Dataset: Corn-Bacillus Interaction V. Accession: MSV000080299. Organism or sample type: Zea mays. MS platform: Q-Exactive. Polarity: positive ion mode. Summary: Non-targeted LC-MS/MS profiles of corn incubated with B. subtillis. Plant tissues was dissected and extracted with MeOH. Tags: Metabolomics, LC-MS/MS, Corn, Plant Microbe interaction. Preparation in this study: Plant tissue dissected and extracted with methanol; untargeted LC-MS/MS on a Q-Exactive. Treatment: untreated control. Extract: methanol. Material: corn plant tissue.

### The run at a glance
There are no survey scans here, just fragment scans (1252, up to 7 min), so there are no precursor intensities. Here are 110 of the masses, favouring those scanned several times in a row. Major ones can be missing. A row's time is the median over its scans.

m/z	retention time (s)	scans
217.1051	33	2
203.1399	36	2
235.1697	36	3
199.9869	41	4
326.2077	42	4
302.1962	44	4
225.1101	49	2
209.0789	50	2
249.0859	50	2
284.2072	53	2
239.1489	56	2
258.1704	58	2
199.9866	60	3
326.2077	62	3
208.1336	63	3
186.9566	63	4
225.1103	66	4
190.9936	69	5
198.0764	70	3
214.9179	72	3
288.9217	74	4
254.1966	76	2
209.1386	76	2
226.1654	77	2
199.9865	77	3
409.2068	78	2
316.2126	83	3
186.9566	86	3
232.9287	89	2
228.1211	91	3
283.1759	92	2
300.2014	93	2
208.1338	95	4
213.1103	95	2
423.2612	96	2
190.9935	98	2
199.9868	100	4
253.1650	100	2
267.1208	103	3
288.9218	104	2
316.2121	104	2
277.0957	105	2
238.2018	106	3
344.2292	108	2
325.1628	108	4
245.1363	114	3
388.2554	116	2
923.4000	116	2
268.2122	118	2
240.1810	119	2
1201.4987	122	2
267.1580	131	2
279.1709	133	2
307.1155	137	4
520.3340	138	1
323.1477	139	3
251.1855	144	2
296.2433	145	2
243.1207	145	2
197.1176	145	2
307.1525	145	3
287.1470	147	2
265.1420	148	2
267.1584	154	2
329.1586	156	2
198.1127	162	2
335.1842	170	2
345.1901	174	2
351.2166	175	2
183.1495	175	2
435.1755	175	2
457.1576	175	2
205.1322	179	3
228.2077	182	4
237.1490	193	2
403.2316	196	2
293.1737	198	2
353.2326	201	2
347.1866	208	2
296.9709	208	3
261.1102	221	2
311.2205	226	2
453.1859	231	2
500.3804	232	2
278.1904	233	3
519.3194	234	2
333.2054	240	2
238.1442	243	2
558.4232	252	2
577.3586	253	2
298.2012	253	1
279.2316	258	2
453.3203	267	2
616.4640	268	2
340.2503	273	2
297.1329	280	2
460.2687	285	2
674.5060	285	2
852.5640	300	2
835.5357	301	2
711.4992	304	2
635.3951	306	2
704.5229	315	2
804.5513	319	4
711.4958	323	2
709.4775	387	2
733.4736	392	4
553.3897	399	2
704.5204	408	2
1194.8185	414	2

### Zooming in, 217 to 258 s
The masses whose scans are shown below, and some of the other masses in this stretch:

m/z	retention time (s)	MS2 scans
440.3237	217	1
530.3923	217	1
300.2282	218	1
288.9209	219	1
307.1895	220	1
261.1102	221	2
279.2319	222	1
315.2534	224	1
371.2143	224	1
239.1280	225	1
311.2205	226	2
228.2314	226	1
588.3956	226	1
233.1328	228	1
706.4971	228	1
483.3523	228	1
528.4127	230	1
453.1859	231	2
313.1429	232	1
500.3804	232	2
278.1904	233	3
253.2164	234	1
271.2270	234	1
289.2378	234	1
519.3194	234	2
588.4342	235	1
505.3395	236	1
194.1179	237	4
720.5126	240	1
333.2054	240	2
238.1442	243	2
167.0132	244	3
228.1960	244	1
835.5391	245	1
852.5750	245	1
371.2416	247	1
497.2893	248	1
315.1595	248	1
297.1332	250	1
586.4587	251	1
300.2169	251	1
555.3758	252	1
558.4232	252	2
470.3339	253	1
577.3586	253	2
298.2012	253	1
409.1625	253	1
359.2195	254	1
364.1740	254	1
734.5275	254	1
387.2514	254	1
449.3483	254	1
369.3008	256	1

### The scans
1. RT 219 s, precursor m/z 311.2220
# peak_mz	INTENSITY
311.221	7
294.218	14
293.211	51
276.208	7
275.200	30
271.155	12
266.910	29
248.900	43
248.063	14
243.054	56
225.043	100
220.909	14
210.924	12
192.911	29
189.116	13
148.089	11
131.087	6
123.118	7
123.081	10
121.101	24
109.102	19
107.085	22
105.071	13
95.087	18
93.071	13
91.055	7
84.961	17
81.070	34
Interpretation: Composition C18H31O4+; not identified further. This scan alone may not settle the call. Much of the strong signal is not assigned to this ion.

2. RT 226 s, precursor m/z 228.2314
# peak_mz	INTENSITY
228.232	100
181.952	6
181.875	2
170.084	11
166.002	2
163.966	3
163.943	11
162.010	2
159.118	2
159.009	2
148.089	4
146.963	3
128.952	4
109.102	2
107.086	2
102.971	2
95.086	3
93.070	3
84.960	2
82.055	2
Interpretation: Ion formula probably C14H30NO+. This scan alone may not settle the call.

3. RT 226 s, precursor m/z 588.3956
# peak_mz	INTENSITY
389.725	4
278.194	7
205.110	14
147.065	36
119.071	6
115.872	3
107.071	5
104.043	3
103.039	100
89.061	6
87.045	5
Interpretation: Ion formula probably C27H58NO12+. Confidence 0.50.
Fragment ions:
87.045 = C4H7O2+
89.061 = C4H9O2+
103.039 = C4H7O3+
107.071 = C4H11O3+
119.071 = C5H11O3+
147.065 = C6H11O4+
205.110 = C12H15NO2+•

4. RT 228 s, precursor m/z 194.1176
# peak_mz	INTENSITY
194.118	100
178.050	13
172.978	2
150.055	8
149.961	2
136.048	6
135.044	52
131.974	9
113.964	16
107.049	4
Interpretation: C11H16NO2+; most likely C11H15NO2 as [M+H]+. No structure assigned. Confidence 0.74.
Fragment ions:
107.049 = C7H7O+
135.044 = C8H7O2+
150.055 = C8H8NO2+
194.118 = C11H16NO2+ (precursor)

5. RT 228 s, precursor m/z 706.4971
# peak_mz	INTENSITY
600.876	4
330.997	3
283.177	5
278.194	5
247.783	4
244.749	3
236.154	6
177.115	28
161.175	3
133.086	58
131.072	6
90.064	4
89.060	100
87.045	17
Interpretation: Ion formula probably C33H72NO14+. Confidence 0.77.
Fragment ions:
87.045 = C4H7O2+
89.060 = C4H9O2+
133.086 = C6H13O3+
177.115 = C11H15NO+•

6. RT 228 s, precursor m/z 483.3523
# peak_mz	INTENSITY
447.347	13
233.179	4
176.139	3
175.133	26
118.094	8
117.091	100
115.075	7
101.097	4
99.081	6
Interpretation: Tentatively PPG (8), CC(O)COC(C)COC(C)COC(C)COC(C)COC(C)COC(C)COC(C)CO (C24H50O9, [M+H]+). Confidence 0.62.
Fragment ions:
99.081 = C6H11O+
115.075 = C6H11O2+
117.091 = C6H13O2+
175.133 = C9H19O3+
Ranked candidates for C24H50O9 [M+H]+:
PPG (8), CC(O)COC(C)COC(C)COC(C)COC(C)COC(C)COC(C)COC(C)CO 0.62
CC(O)COC(C)COC(C)COC(C)COCC(C)OCC(C)OCC(C)OCC(C)O 0.06
OCCCOCCCOCCCOCCCOCCCOCCCOCCCOCCCO 0.06
not listed 0.26

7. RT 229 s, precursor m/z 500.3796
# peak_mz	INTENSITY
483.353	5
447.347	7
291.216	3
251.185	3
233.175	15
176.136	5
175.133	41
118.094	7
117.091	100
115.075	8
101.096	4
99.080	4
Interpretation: Appears at about the same time as scan 6, and the two masses fit one molecule, C24H50O9, as [M+H]+ there and [M+NH4]+ here. [M+NH4]+ of C24H50O9, probably PPG (8), CC(O)COC(C)COC(C)COC(C)COC(C)COC(C)COC(C)COC(C)CO. Confidence 0.77.
Fragment ions:
115.075 = C6H11O2+
117.091 = C6H13O2+
175.133 = C9H19O3+
233.175 = C12H25O4+
483.353 = C24H51O9+
Ranked candidates for C24H50O9 [M+NH4]+:
PPG (8), CC(O)COC(C)COC(C)COC(C)COC(C)COC(C)COC(C)COC(C)CO 0.77
OCCCOCCCOCCCOCCCOCCCOCCCOCCCOCCCO 0.05
CC(O)COC(C)COC(C)COC(C)COCC(C)OCC(C)OCC(C)OCC(C)O 0.04
not listed 0.14

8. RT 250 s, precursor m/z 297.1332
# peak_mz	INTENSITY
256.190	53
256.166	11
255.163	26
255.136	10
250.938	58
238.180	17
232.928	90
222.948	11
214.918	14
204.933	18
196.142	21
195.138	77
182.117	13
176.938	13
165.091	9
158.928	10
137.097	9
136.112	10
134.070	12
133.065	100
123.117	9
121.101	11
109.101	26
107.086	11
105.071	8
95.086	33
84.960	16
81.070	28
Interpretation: Likely inorganic or metal-containing ion. This scan alone may not settle the call. Confidence 0.68.

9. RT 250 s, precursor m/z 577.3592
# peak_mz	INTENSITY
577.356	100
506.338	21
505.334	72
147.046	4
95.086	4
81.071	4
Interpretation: Ion formula probably C27H54NaO11+. This scan alone may not settle the call. Confidence 0.68.
Fragment ions:
81.071 = C6H9+
95.086 = C7H11+
505.334 = C24H50NaO9+
577.356 = C27H54NaO11+ (precursor)
Ranked candidates for C27H54O11 [M+Na]+:
CCCCCCCCOCCOCCOCCOCCOCCOCCOCCOCCOCCC(=O)O 0.32
not listed 0.68

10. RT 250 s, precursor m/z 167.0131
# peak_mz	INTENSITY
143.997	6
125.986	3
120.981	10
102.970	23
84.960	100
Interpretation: Probably not a sample metabolite as such: calcium adduct ion, CaC5H7N2O2+. Confidence 0.89.

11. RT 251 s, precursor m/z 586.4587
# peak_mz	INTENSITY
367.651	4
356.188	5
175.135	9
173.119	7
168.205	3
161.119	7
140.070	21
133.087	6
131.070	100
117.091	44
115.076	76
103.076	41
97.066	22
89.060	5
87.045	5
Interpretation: Small ions: 115.076 C6H11O2+, 103.076 C5H11O2+, 97.066 C6H9O+, 89.060 C4H9O2+, 87.045 C4H7O2+. Ranked ion formulas (unconfirmed): C35H60N3O4+ 0.28.

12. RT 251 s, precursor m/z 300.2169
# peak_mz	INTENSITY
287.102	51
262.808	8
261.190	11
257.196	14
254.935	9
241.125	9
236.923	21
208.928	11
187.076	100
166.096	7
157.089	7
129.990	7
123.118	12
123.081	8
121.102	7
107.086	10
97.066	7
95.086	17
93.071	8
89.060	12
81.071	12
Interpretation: Ion formula probably C16H30NO4+. Much of the strong signal is not assigned to this ion.

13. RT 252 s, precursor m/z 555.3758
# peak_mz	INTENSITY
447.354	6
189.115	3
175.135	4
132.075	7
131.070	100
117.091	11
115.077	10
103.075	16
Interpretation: C27H55O11+; most likely C27H54O11 as [M+H]+. No structure assigned. Confidence 0.85.
Fragment ions:
103.075 = C5H11O2+
117.091 = C6H13O2+
131.070 = C6H11O3+
Ranked candidates for C27H54O11 [M+H]+:
CC(O)COC(C)COC(C)COC(C)COC(C)COC(C)COC(C)COC(C)COC(C)C(=O)O (in silico) 0.14
CC(O)COC(C)COC(C)COC(C)C(=O)OC(C)COC(C)COC(C)COC(C)COC(C)CO 0.08
CC(O)COC(C)COC(C)COC(C)COC(C)COC(C)COC(C)COC(C)COCCC(=O)O 0.07
not listed 0.71

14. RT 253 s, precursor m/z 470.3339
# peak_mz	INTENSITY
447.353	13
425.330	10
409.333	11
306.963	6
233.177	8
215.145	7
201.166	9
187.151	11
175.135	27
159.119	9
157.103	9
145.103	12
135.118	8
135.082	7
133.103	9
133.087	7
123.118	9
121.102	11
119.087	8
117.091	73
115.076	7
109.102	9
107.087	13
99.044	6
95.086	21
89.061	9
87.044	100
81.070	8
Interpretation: Small ions: 135.118 C10H15+, 133.087 C6H13O3+, 115.076 C6H11O2+, 107.087 C8H11+, 99.044 C5H7O2+, 95.086 C7H11+, 87.044 C4H7O2+, 81.070 C6H9+.

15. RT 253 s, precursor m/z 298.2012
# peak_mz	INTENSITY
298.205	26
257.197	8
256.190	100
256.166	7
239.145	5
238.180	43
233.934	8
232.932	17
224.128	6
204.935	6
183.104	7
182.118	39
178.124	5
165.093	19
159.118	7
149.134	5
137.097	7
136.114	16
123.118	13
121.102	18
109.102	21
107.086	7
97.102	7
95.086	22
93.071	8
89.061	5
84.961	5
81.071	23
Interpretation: Ion formula probably C16H28NO4+. Confidence 0.81.
Fragment ions:
81.071 = C6H9+
93.071 = C7H9+
95.086 = C7H11+
97.102 = C7H13+
107.086 = C8H11+
123.118 = C9H15+
182.118 = C10H16NO2+
224.128 = C12H18NO3+
238.180 = C14H24NO2+
256.190 = C14H26NO3+

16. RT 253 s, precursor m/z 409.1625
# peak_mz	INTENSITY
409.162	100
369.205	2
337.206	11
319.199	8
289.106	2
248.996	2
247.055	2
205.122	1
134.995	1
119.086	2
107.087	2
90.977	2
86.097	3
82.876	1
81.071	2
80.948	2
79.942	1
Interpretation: Small ions: 119.086 C9H11+, 86.097 C5H12N+, 81.071 C6H9+.

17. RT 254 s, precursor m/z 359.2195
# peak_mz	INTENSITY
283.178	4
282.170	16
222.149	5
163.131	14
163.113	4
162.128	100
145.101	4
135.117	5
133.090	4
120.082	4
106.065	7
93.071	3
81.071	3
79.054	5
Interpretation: Ion formula probably C20H32NaO4+. Another ion of the same compound would help confirm this. Much of the strong signal is not assigned to this ion.

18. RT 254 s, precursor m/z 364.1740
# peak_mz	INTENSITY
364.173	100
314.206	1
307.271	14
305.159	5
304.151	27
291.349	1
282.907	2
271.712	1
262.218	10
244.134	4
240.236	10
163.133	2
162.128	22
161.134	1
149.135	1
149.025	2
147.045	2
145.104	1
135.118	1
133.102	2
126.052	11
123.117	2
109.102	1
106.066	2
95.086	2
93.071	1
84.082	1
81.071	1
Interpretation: Ion formula probably C17H27NNaO6+. Confidence 0.71.
Fragment ions:
81.071 = C6H9+
93.071 = C7H9+
95.086 = C7H11+
109.102 = C8H13+
123.117 = C9H15+
126.052 = C4H9NNaO2+
162.128 = C11H16N+
244.134 = C15H18NO2+
304.151 = C15H23NNaO4+
305.159 = C15H24NNaO4+•
364.173 = C17H27NNaO6+ (precursor)

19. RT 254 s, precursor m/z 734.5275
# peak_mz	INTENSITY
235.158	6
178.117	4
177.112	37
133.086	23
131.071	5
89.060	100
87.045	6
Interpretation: C35H76NO14+; most likely C35H72O14 as [M+NH4]+. No structure assigned. Confidence 0.76.
Fragment ions:
87.045 = C4H7O2+
89.060 = C4H9O2+
133.086 = C6H13O3+
177.112 = C8H17O4+
Ranked candidates for C35H72O14 [M+NH4]+:
CC(CO)OCC(C)OCC(C)OCC(C)OCC(C)OCC(C)OCC(C)OCC(C)OCC(C)OCCOCCOCCOCCO (in silico) 0.14
CCCCCCCCCOCCOCCOCCOCCOCCOCCOCCOCCOCCOCCOCCOCCOCCO 0.05
not listed 0.81

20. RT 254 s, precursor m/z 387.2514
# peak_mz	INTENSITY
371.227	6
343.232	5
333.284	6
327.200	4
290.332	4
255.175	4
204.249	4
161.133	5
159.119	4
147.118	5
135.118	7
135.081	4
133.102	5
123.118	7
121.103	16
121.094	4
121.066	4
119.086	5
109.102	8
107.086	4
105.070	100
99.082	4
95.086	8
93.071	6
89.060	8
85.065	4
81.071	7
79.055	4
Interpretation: Ion formula probably C22H36NaO4+. Another ion of the same compound would help confirm this. Confidence 0.70.
Fragment ions:
79.055 = C6H7+
81.071 = C6H9+
93.071 = C7H9+
95.086 = C7H11+
105.070 = C8H9+
107.086 = C8H11+
109.102 = C8H13+
119.086 = C9H11+
121.066 = C8H9O+
123.118 = C9H15+
135.118 = C10H15+
161.133 = C12H17+

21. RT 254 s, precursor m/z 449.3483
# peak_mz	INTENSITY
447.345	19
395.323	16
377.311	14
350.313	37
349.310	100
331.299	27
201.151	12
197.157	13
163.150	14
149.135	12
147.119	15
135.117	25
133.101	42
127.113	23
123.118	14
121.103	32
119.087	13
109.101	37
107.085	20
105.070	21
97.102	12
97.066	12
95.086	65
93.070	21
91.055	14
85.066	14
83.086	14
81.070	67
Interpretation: Small ions: 135.117 C10H15+, 133.101 C10H13+, 109.101 C8H13+, 107.085 C8H11+, 105.070 C8H9+, 97.102 C7H13+, 97.066 C6H9O+, 95.086 C7H11+, 93.070 C7H9+, 91.055 C7H7+, 83.086 C6H11+, 81.070 C6H9+. Ranked ion formulas (unconfirmed): C24H49O7+ 0.29.

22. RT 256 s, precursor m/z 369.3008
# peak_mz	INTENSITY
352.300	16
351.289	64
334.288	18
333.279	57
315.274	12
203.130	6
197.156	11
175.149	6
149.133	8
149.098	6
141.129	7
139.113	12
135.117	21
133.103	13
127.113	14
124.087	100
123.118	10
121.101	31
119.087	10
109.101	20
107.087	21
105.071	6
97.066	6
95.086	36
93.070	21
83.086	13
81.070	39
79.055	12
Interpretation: Composition C22H41O4+; not identified further. Confidence 0.93.
Fragment ions:
79.055 = C6H7+
81.070 = C6H9+
83.086 = C6H11+
93.070 = C7H9+
95.086 = C7H11+
97.066 = C6H9O+
105.071 = C8H9+
109.101 = C8H13+
121.101 = C9H13+
123.118 = C9H15+
135.117 = C10H15+
149.133 = C11H17+
333.279 = C22H37O2+
334.288 = C22H38O2+•
351.289 = C22H39O3+

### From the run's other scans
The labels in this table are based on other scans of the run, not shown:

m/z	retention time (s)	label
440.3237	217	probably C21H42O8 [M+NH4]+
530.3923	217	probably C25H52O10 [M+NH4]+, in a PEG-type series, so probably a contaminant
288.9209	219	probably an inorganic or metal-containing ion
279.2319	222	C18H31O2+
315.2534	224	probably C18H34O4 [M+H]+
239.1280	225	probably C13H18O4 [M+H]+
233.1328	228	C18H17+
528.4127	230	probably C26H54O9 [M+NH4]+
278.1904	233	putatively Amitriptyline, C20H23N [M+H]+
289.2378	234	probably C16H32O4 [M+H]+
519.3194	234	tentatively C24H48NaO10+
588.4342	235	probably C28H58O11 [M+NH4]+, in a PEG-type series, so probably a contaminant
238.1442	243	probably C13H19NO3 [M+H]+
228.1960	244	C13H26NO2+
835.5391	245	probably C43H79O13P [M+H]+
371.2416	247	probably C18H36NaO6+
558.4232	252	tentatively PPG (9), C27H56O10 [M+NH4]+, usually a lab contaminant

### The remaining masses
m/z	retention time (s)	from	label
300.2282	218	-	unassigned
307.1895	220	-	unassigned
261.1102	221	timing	probably [M+Na]+ of the molecule that gives 239.1280 (C13H18O4)
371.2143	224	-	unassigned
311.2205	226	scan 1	probably C18H31O4+ (the spectrum may be mixed)
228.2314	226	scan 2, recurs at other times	tentatively C14H30NO+ (perhaps background, or a peak's tail)
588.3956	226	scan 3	tentatively C27H58NO12+
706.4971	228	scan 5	tentatively C33H72NO14+, in a PEG-type series, so probably a contaminant
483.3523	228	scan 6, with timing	probably [M+H]+ of the molecule that gives 500.3804 (likely PPG (8)), usually a lab contaminant
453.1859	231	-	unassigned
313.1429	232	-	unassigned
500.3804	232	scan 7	likely PPG (8), C24H50O9 [M+NH4]+, usually a lab contaminant
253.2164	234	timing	probably [M+H-2H2O]+ of the molecule that gives 289.2378 (C16H32O4)
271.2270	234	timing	probably [M+H-H2O]+ of the molecule that gives 289.2378 (C16H32O4)
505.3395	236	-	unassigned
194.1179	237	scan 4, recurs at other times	probably C11H15NO2 [M+H]+ (perhaps background, or a peak's tail)
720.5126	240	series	probably a PEG-type polymer or detergent, in a series 44.026 Da apart in neutral mass
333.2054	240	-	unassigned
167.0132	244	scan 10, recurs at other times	probably a calcium adduct ion (perhaps background, or a peak's tail)
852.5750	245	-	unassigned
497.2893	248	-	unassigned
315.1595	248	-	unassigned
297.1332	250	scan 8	probably an inorganic or metal-containing ion
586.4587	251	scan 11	unassigned
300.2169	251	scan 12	tentatively C16H30NO4+ (the spectrum may be mixed)
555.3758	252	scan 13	probably C27H54O11 [M+H]+
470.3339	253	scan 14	unassigned
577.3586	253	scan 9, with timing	probably [M+Na]+ of the molecule that gives 555.3758 (C27H54O11)
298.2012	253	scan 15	tentatively C16H28NO4+
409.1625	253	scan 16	unassigned
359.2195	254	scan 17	tentatively C20H32NaO4+ (the spectrum may be mixed)
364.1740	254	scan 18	tentatively C17H27NNaO6+
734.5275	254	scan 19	probably C35H72O14 [M+NH4]+
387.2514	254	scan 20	tentatively C22H36NaO4+
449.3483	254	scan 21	unassigned
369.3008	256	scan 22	C22H41O4+

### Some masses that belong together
- At 225 s, 2 masses probably come from one molecule, C13H18O4: 239.1280 [M+H]+ and 261.1102 [M+Na]+.
- At 232 s, 2 masses probably come from one molecule, likely PPG (8) (C24H50O9), usually a lab contaminant: 500.3804 [M+NH4]+ and 483.3523 [M+H]+.
- At 234 s, 3 masses probably come from one molecule, C16H32O4: 289.2378 [M+H]+, 271.2270 [M+H-H2O]+ and 253.2164 [M+H-2H2O]+.
- At 252 s, 2 masses probably come from one molecule, C27H54O11: 555.3758 [M+H]+ and 577.3586 [M+Na]+.